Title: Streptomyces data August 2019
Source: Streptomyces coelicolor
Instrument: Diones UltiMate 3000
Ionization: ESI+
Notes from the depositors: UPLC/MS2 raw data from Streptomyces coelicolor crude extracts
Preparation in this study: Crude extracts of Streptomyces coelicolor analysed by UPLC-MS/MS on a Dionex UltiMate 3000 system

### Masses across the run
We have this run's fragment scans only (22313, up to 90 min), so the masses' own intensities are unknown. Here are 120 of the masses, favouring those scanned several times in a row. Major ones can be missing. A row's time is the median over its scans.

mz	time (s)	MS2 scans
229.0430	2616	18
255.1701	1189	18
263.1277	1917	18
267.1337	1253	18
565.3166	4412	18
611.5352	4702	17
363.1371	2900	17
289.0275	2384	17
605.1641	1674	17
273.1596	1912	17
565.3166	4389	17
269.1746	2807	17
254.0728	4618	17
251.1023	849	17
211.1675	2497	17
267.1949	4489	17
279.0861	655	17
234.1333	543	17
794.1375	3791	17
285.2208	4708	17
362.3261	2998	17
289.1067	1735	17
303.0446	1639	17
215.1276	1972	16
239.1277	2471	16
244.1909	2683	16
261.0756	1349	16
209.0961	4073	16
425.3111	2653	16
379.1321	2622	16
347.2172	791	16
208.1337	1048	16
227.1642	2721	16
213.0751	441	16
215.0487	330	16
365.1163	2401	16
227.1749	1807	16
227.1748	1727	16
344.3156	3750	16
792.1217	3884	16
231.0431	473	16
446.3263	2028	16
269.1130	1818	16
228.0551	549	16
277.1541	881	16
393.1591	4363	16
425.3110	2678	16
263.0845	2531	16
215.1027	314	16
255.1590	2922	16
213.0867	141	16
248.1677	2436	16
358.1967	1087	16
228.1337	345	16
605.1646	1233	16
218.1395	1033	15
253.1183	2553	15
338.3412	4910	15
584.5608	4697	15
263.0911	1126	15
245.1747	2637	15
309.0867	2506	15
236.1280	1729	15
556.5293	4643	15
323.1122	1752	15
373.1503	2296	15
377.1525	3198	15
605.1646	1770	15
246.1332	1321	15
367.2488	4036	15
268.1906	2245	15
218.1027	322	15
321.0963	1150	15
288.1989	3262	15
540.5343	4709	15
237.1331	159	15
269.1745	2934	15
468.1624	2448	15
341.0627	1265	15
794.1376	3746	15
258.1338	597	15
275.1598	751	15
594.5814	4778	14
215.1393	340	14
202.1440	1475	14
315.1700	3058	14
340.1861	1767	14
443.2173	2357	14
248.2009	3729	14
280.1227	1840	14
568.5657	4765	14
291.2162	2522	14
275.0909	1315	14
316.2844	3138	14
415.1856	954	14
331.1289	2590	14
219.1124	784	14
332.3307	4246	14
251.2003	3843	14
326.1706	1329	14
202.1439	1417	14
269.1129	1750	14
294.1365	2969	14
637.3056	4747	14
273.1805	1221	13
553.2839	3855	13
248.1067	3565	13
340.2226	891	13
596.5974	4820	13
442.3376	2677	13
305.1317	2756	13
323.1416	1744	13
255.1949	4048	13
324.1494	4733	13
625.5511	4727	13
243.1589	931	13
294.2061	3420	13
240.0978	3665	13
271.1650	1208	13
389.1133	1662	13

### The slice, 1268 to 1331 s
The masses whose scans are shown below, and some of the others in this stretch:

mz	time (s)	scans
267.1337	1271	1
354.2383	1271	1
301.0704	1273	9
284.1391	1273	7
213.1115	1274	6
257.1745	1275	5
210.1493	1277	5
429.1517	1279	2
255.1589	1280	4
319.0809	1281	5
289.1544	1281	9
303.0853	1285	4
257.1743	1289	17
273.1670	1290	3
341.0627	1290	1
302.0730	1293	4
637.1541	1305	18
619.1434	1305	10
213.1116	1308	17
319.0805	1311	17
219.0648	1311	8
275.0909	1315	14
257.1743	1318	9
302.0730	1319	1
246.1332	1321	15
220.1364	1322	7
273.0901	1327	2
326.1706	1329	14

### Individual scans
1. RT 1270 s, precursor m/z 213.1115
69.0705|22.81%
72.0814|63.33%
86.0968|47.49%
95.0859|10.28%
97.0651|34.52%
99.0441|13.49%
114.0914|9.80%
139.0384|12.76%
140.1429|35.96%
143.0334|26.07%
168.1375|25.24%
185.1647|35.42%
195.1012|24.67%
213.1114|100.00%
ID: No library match. Formula: undetermined. Precursor loses H2O to 195.1012. Low-mass fragments fit 99.0441 C5H7O2+, 97.0651 C6H9O+, 95.0859 C7H11+, 72.0814 C4H10N+, 69.0705 C5H9+.

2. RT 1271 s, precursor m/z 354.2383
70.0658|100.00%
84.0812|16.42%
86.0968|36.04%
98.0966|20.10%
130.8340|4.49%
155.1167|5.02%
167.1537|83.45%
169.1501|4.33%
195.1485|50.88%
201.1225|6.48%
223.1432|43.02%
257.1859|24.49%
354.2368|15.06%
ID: C18H32N3O4+; most likely C18H31N3O4 as [M+H]+. No structure assigned. Confidence 0.94. Class: Carboxylic acids and derivatives.
Peak assignments:
  70.0658 C4H8N+
  84.0812 C5H10N+
  86.0968 C5H12N+
  98.0966 C6H12N+
  155.1167 C8H15N2O+
  167.1537 C10H19N2+
  195.1485 C11H19N2O+
  201.1225 C9H17N2O3+
  223.1432 C12H19N2O2+
  257.1859 C13H25N2O3+
  354.2368 precursor

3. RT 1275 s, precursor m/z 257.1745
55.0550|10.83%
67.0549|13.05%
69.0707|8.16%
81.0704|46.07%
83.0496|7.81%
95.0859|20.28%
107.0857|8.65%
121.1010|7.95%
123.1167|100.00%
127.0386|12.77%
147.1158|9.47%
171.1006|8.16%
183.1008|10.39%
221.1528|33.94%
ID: C14H25O4+; most likely C14H24O4 as [M+H]+. No structure assigned. Confidence 0.94.
Peak assignments:
  55.0550 C4H7+
  67.0549 C5H7+
  69.0707 C5H9+
  81.0704 C6H9+
  83.0496 C5H7O+
  95.0859 C7H11+
  107.0857 C8H11+
  121.1010 C9H13+
  123.1167 C9H15+
  127.0386 C6H7O3+
  147.1158 C11H15+
  171.1006 C9H15O3+
  183.1008 C10H15O3+
  221.1528 C14H21O2+

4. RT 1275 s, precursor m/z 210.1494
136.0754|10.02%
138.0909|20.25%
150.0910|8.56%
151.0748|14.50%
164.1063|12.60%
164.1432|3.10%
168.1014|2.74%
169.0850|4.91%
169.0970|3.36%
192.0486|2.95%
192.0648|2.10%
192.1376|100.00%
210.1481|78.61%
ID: C12H20NO2+; most likely C12H19NO2 as [M+H]+. No structure assigned. Confidence 0.99.
Peak assignments:
  136.0754 C8H10NO+
  138.0909 C8H12NO+
  150.0910 C9H12NO+
  151.0748 C9H11O2+
  164.1063 C10H14NO+
  192.1376 C12H18NO+
  210.1481 precursor

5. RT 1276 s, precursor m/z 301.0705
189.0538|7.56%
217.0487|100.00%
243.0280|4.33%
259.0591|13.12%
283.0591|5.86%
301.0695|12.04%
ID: Ion formula C16H13O6+; adduct and structure open. Confidence 1.00.
Peak assignments:
  189.0538 C11H9O3+
  217.0487 C12H9O4+
  243.0280 C13H7O5+
  259.0591 C14H11O5+
  283.0591 C16H11O5+
  301.0695 precursor

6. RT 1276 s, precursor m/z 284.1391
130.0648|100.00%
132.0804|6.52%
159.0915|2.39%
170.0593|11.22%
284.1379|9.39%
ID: Neutral formula C16H17N3O2 ([M+H]+); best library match cyclo(L-Trp-L-Pro), SMILES O=C1NC(Cc2c[nH]c3ccccc23)C(=O)N2CCCC12.
Peak assignments:
  130.0648 C9H8N+ indolylmethyl (quinolinium)
  132.0804 C9H10N+
  159.0915 C10H11N2+ tryptophan immonium
  170.0593 C11H8NO+
  284.1379 precursor

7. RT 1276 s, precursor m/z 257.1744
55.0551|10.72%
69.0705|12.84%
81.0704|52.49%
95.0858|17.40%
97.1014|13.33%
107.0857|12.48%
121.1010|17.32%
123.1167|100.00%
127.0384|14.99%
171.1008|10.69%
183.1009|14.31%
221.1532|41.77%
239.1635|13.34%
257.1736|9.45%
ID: C14H25O4+; most likely C14H24O4 as [M+H]+. No structure assigned. Confidence 0.94.
Peak assignments:
  55.0551 C4H7+
  69.0705 C5H9+
  81.0704 C6H9+
  95.0858 C7H11+
  97.1014 C7H13+
  107.0857 C8H11+
  121.1010 C9H13+
  123.1167 C9H15+
  127.0384 C6H7O3+
  171.1008 C9H15O3+
  183.1009 C10H15O3+
  221.1532 C14H21O2+
  239.1635 C14H23O3+
  257.1736 precursor

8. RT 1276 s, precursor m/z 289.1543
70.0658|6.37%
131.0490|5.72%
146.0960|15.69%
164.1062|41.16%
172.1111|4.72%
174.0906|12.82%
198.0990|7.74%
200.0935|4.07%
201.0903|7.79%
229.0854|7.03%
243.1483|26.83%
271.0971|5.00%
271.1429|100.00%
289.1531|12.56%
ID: C16H21N2O3+; most likely C16H20N2O3 as [M+H]+. No structure assigned. Confidence 0.97. Class: Carboxylic acids and derivatives.
Peak assignments:
  70.0658 C4H8N+
  131.0490 C9H7O+
  146.0960 C10H12N+
  164.1062 C10H14NO+
  172.1111 C12H14N+
  174.0906 C11H12NO+
  201.0903 C13H13O2+
  229.0854 C14H13O3+
  243.1483 C15H19N2O+
  271.1429 C16H19N2O2+
  289.1531 precursor
Candidates for C16H20N2O3 [M+H]+, with the chance of each:
  O=C1C(Cc2ccccc2)N(CCO)C(=O)C2CCCN12 (in silico), p=17%
  none of these, p=83%

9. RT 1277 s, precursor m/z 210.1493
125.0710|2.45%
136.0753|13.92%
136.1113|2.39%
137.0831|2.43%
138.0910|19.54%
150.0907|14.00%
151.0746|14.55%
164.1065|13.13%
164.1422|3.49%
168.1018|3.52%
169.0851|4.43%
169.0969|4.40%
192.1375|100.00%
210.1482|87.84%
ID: C12H20NO2+; most likely C12H19NO2 as [M+H]+. No structure assigned. Confidence 0.99.
Peak assignments:
  136.0753 C8H10NO+
  138.0910 C8H12NO+
  150.0907 C9H12NO+
  151.0746 C9H11O2+
  164.1065 C10H14NO+
  192.1375 C12H18NO+
  210.1482 precursor

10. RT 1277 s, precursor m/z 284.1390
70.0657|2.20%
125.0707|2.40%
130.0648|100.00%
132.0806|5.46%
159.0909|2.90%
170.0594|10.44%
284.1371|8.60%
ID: [M+H]+, C16H17N3O2, O=C1NC(Cc2c[nH]c3ccccc23)C(=O)N2CCCC12, cyclo(L-Trp-L-Pro) [level 2].
Peak assignments:
  70.0657 C4H8N+ pyrrolinium (proline/pyrrolidine immonium)
  125.0707 C6H9N2O+
  130.0648 C9H8N+ indolylmethyl (quinolinium)
  132.0806 C9H10N+
  159.0909 C10H11N2+ tryptophan immonium
  170.0594 C11H8NO+
  284.1371 precursor

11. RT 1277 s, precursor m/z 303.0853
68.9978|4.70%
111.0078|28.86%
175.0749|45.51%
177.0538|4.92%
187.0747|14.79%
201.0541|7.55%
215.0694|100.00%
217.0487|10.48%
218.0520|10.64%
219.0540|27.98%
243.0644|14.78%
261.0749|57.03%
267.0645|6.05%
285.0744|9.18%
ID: C16H15O6+; most likely C16H14O6 as [M+H]+. No structure assigned. Confidence 0.96.
Peak assignments:
  68.9978 C3HO2+
  111.0078 C5H3O3+
  175.0749 C11H11O2+
  177.0538 C10H9O3+
  187.0747 C12H11O2+
  201.0541 C12H9O3+
  215.0694 C13H11O3+
  217.0487 C12H9O4+
  243.0644 C14H11O4+
  261.0749 C14H13O5+
  267.0645 C16H11O4+
  285.0744 C16H13O5+
Candidates for C16H14O6 [M+H]+, with the chance of each:
  CC1(O)CC(=O)c2c(Cc3cc(O)cc(=O)o3)cccc2O1, p=26%
  Mutactin, Cc1cc(O)c2c(c1-c1cc(=O)cc(O)o1)CC(O)CC2=O, p=11%
  CC1(O)CC(=O)c2c(O)cccc2C1c1cc(O)cc(=O)o1, p=11%
  none of these, p=52%

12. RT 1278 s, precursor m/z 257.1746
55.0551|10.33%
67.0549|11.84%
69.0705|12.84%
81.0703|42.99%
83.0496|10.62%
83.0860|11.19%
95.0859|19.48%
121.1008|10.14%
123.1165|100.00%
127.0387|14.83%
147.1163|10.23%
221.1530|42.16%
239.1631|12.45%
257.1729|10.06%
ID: C14H25O4+; most likely C14H24O4 as [M+H]+. No structure assigned. Confidence 0.95.
Peak assignments:
  55.0551 C4H7+
  67.0549 C5H7+
  69.0705 C5H9+
  81.0703 C6H9+
  83.0496 C5H7O+
  83.0860 C6H11+
  95.0859 C7H11+
  121.1008 C9H13+
  123.1165 C9H15+
  127.0387 C6H7O3+
  147.1163 C11H15+
  221.1530 C14H21O2+
  239.1631 C14H23O3+
  257.1729 precursor

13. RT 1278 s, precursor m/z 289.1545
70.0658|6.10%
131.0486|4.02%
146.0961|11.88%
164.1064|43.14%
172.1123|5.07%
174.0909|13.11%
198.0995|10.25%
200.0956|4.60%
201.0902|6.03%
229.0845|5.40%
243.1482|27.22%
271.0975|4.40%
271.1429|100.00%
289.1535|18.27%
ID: C16H21N2O3+; most likely C16H20N2O3 as [M+H]+. No structure assigned. Confidence 0.98. Class: Carboxylic acids and derivatives.
Peak assignments:
  70.0658 C4H8N+
  131.0486 C9H7O+
  146.0961 C10H12N+
  164.1064 C10H14NO+
  172.1123 C12H14N+
  174.0909 C11H12NO+
  198.0995 C9H14N2O3+•
  201.0902 C13H13O2+
  229.0845 C14H13O3+
  243.1482 C15H19N2O+
  271.1429 C16H19N2O2+
  289.1535 precursor
Candidates for C16H20N2O3 [M+H]+, with the chance of each:
  O=C1C(Cc2ccccc2)N(CCO)C(=O)C2CCCN12 (in silico), p=17%
  none of these, p=83%

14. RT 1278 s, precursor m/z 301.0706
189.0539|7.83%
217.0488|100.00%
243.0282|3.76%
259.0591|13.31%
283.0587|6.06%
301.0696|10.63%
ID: Ion formula C16H13O6+; adduct and structure open. Confidence 1.00.
Peak assignments:
  189.0539 C11H9O3+
  217.0488 C12H9O4+
  259.0591 C14H11O5+
  283.0587 C16H11O5+
  301.0696 precursor

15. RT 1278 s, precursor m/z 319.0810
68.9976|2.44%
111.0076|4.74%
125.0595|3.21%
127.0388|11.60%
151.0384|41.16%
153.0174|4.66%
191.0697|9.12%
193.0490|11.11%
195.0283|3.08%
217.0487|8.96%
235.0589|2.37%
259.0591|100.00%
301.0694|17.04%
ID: [M+H]+ of Octoketide 4b (C16H14O7); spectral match. Cc1cc(O)cc2c1C(=O)CC(O)(Cc1cc(=O)cc(O)o1)O2.
Peak assignments:
  68.9976 C3HO2+
  111.0076 C5H3O3+
  125.0595 C7H9O2+
  127.0388 C6H7O3+
  151.0384 C8H7O3+
  153.0174 C7H5O4+
  191.0697 C11H11O3+
  193.0490 C10H9O4+
  195.0283 C9H7O5+
  217.0487 C12H9O4+
  259.0591 C14H11O5+
  301.0694 C16H13O6+

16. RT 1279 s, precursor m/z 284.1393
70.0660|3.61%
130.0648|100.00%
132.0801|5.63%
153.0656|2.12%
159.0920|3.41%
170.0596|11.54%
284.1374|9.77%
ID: [M+H]+ of cyclo(L-Trp-L-Pro) (C16H17N3O2); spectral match. O=C1NC(Cc2c[nH]c3ccccc23)C(=O)N2CCCC12.
Peak assignments:
  70.0660 C4H8N+ pyrrolinium (proline/pyrrolidine immonium)
  130.0648 C9H8N+ indolylmethyl (quinolinium)
  132.0801 C9H10N+
  153.0656 C7H9N2O2+
  159.0920 C10H11N2+ tryptophan immonium
  170.0596 C11H8NO+
  284.1374 precursor

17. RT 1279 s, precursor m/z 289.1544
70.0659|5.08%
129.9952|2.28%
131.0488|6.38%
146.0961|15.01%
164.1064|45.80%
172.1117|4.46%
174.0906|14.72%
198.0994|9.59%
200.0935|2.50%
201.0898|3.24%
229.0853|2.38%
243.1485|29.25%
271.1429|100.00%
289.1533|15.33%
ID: C16H21N2O3+; most likely C16H20N2O3 as [M+H]+. No structure assigned. Confidence 0.98. Class: Carboxylic acids and derivatives.
Peak assignments:
  70.0659 C4H8N+
  131.0488 C9H7O+
  146.0961 C10H12N+
  164.1064 C10H14NO+
  172.1117 C12H14N+
  174.0906 C11H12NO+
  243.1485 C15H19N2O+
  271.1429 C16H19N2O2+
  289.1533 precursor
Candidates for C16H20N2O3 [M+H]+, with the chance of each:
  O=C1C(Cc2ccccc2)N(CCO)C(=O)C2CCCN12 (in silico), p=17%
  none of these, p=83%

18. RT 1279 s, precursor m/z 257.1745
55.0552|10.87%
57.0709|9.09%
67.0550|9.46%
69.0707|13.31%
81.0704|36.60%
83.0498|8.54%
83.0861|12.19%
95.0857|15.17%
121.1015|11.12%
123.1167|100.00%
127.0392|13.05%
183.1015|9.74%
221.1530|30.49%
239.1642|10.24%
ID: C14H25O4+; most likely C14H24O4 as [M+H]+. No structure assigned. Confidence 0.95.
Peak assignments:
  67.0550 C5H7+
  69.0707 C5H9+
  81.0704 C6H9+
  83.0498 C5H7O+
  83.0861 C6H11+
  95.0857 C7H11+
  121.1015 C9H13+
  123.1167 C9H15+
  127.0392 C6H7O3+
  183.1015 C10H15O3+
  221.1530 C14H21O2+
  239.1642 C14H23O3+

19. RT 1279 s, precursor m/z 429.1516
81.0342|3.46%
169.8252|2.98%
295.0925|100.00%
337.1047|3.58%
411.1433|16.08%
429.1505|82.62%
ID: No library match. Tentative formulas, best first: C22H20F3N4O2+, score 0.12.

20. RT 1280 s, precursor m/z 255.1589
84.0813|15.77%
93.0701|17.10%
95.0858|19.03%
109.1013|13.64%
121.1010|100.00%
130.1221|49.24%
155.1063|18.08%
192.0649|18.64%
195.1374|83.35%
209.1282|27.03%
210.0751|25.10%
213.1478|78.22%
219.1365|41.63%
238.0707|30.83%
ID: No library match. Formula: undetermined. Precursor loses 2 H2O to 219.1365, C2H2O to 213.1478, C2H4O2 to 195.1374, C6H10O4 to 109.1013. Low-mass fragments fit 121.1010 C9H13+, 109.1013 C8H13+, 95.0858 C7H11+, 93.0701 C7H9+, 84.0813 C5H10N+. Often a marker: 84.0813 (lysine or pipecolate immonium); isomers are possible.

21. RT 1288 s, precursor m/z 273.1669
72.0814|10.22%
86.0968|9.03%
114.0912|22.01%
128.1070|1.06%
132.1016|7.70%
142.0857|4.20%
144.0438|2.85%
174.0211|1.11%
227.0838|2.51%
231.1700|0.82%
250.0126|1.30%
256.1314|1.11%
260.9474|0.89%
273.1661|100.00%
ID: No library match. Formula: undetermined. Low-mass fragments fit 86.0968 C5H12N+, 72.0814 C4H10N+. Often a marker: 86.0968 (leucine or isoleucine immonium); isomers are possible.

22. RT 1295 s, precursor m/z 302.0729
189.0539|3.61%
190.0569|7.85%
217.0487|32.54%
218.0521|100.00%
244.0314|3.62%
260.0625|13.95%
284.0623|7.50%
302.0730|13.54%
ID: Ion formula probably C16H13O6+. The selected precursor is its M+1 isotope peak.

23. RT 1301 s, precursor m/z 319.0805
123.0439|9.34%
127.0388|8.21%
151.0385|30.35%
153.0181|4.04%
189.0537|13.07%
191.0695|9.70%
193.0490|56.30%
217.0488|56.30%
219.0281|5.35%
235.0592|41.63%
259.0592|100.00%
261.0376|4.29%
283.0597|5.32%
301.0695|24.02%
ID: Level 3: C16H14O7 | [M+H]+ | Octoketide 4b or isomer | Cc1cc(O)cc2c1C(=O)CC(O)(Cc1cc(=O)cc(O)o1)O2.
Peak assignments:
  127.0388 C6H7O3+
  151.0385 C8H7O3+
  153.0181 C7H5O4+
  191.0695 C11H11O3+
  193.0490 C10H9O4+
  217.0488 C12H9O4+
  259.0592 C14H11O5+
  301.0695 C16H13O6+

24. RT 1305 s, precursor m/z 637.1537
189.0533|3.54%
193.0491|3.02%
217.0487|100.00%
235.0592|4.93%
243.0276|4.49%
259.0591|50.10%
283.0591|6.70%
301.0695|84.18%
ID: Ion formula probably C32H29O14+. Confidence 0.67.
Peak assignments:
  217.0487 C12H9O4+
  235.0592 C12H11O5+
  243.0276 C13H7O5+
  259.0591 C14H11O5+
  283.0591 C16H11O5+
  301.0695 C16H13O6+

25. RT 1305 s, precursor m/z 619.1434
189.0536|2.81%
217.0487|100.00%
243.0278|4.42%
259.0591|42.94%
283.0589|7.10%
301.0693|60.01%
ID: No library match. Tentative formulas, best first: C32H27O13+, score 0.20.

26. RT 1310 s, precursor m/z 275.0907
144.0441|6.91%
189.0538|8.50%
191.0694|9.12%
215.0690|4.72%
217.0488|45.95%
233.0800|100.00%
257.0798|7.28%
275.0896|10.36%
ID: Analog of Genoketide A1 (CC(=O)Cc1cc2cccc(O)c2c(O)c1C(C)=O); mass difference +15.9949, +O. (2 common, 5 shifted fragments) Likely C15H14O5, observed as [M+H]+. Suggests an extra oxygen (hydroxylated or oxidized form). The scaffold is a hypothesis.
Peak assignments:
  189.0538 C11H9O3+
  191.0694 C11H11O3+
  215.0690 C13H11O3+
  217.0488 C12H9O4+
  233.0800 C13H13O4+
  257.0798 C15H13O4+
  275.0896 precursor

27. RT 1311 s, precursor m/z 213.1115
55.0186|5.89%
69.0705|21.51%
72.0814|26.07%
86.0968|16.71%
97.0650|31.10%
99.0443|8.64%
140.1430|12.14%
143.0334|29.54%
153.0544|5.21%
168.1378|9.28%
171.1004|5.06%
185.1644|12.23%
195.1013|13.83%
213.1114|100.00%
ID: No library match. Formula: undetermined. Precursor loses H2O to 195.1013, C2H2O to 171.1004. Low-mass fragments fit 99.0443 C5H7O2+, 97.0650 C6H9O+, 72.0814 C4H10N+, 69.0705 C5H9+, 55.0186 C3H3O+.

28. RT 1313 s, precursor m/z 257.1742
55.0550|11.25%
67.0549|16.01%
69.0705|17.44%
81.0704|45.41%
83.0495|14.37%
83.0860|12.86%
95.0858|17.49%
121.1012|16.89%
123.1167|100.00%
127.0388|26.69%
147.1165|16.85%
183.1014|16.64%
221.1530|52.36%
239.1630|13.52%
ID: C14H25O4+; most likely C14H24O4 as [M+H]+. No structure assigned. Confidence 0.96.
Peak assignments:
  55.0550 C4H7+
  67.0549 C5H7+
  69.0705 C5H9+
  81.0704 C6H9+
  83.0495 C5H7O+
  83.0860 C6H11+
  95.0858 C7H11+
  121.1012 C9H13+
  123.1167 C9H15+
  127.0388 C6H7O3+
  147.1165 C11H15+
  183.1014 C10H15O3+
  221.1530 C14H21O2+
  239.1630 C14H23O3+

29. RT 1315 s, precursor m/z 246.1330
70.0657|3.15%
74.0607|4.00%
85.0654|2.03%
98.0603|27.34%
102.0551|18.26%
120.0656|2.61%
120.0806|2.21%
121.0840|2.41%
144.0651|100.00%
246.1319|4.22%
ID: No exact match. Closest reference: aminoadipic-acid-C7:0, CCCCCCC(=O)NC(CCCC(=O)O)C(=O)O ([M+H]+ 274.1649), shifted by -28.0313 (-C2H4). 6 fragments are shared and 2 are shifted. Formula C11H19NO5, [M+H]+. The formula is firmer than the structure.
Peak assignments:
  70.0657 C4H8N+
  85.0654 C5H9O+
  98.0603 C5H8NO+
  144.0651 C6H10NO3+
  246.1319 precursor

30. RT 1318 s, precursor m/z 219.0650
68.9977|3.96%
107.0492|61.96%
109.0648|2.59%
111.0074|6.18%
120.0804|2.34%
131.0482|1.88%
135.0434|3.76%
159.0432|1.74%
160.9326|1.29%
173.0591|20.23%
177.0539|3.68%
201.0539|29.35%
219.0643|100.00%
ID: C12H11O4+; most likely C12H10O4 as [M+H]+. No structure assigned. Confidence 0.99.
Peak assignments:
  68.9977 C3HO2+
  107.0492 C7H7O+
  111.0074 C5H3O3+
  135.0434 C8H7O2+
  173.0591 C11H9O2+
  177.0539 C10H9O3+
  201.0539 C12H9O3+
  219.0643 precursor

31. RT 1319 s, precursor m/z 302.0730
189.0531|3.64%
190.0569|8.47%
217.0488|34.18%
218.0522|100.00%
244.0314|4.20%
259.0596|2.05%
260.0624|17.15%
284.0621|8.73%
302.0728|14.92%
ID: Ion formula C16H13O6+; adduct and structure open. The selected precursor is its M+1 isotope peak.

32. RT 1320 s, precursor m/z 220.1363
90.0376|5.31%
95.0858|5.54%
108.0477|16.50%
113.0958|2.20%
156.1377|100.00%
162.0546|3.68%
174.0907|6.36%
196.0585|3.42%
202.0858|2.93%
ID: C10H22NO2S+; most likely C10H21NO2S as [M+H]+. No structure assigned. Confidence 0.97.
Peak assignments:
  90.0376 C3H8NS+
  95.0858 C7H11+
  108.0477 C3H10NOS+
  156.1377 C9H18NO+

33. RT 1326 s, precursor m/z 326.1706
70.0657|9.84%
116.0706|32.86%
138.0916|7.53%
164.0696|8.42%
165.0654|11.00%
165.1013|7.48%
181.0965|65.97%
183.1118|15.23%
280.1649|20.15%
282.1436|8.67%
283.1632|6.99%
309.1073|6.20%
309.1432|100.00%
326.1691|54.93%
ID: C15H24N3O5+; most likely C15H23N3O5 as [M+H]+. No structure assigned. Confidence 0.76.
Peak assignments:
  70.0657 C4H8N+
  116.0706 C5H10NO2+
  138.0916 C8H12NO+
  164.0696 C9H10NO2+
  165.0654 C8H9N2O2+
  165.1013 C9H13N2O+
  181.0965 C9H13N2O2+
  183.1118 C9H15N2O2+
  280.1649 C14H22N3O3+
  282.1436 C13H20N3O4+
  283.1632 C14H23N2O4+
  309.1432 C15H21N2O5+
  326.1691 precursor

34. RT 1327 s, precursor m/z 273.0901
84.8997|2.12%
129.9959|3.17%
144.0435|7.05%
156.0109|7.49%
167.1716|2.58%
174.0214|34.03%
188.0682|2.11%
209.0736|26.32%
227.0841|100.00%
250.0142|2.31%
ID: C11H17N2O4S+; most likely C11H16N2O4S as [M+H]+. No structure assigned. Confidence 0.98. Class: Carboxylic acids and derivatives.
Peak assignments:
  144.0435 C9H6NO+
  156.0109 C6H6NO2S+
  174.0214 C6H8NO3S+
  209.0736 C10H13N2OS+
  227.0841 C10H15N2O2S+
Candidates for C11H16N2O4S [M+H]+, with the chance of each:
  CC(O)c1nc(C(=O)NC(C(=O)O)C(C)C)cs1 (in silico), p=15%
  COCc1nc(C(=O)NC(C(=O)O)C(C)C)cs1, p=4%
  none of these, p=81%

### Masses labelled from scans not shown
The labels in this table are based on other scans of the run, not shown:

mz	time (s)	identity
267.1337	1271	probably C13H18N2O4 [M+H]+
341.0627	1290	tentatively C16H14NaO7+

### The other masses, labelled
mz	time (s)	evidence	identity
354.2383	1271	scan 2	probably C18H31N3O4 [M+H]+
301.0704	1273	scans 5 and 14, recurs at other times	C16H13O6+ (perhaps background, or a peak's tail)
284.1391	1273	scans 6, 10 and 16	putatively cyclo(L-Trp-L-Pro), C16H17N3O2 [M+H]+
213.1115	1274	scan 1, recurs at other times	unknown (perhaps background, or a peak's tail)
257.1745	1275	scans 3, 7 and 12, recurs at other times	probably C14H24O4 [M+H]+ (perhaps background, or a peak's tail)
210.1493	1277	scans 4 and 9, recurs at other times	probably C12H19NO2 [M+H]+ (perhaps background, or a peak's tail)
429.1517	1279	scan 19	unknown
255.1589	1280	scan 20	unknown
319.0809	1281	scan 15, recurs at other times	putatively Octoketide 4b, C16H14O7 [M+H]+ (perhaps background, or a peak's tail)
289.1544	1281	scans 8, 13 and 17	probably C16H20N2O3 [M+H]+
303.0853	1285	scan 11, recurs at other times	probably C16H14O6 [M+H]+ (perhaps background, or a peak's tail)
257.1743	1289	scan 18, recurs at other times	probably C14H24O4 [M+H]+ (perhaps background, or a peak's tail)
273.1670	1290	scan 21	unknown
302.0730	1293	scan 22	perhaps an isotope peak of C16H13O6+
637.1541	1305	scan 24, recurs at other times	tentatively C32H29O14+ (perhaps background, or a peak's tail)
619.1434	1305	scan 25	unknown
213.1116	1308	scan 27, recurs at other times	unknown (perhaps background, or a peak's tail)
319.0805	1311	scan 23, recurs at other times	tentatively Octoketide 4b or an isomer, C16H14O7 [M+H]+ (perhaps background, or a peak's tail)
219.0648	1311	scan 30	probably C12H10O4 [M+H]+
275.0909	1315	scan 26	probably C15H14O5 [M+H]+
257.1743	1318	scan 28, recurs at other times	probably C14H24O4 [M+H]+ (perhaps background, or a peak's tail)
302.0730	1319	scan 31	perhaps an isotope peak of C16H13O6+
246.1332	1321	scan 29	probably C11H19NO5 [M+H]+
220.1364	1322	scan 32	probably C10H21NO2S [M+H]+
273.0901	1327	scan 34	probably C11H16N2O4S [M+H]+
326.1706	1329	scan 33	probably C15H23N3O5 [M+H]+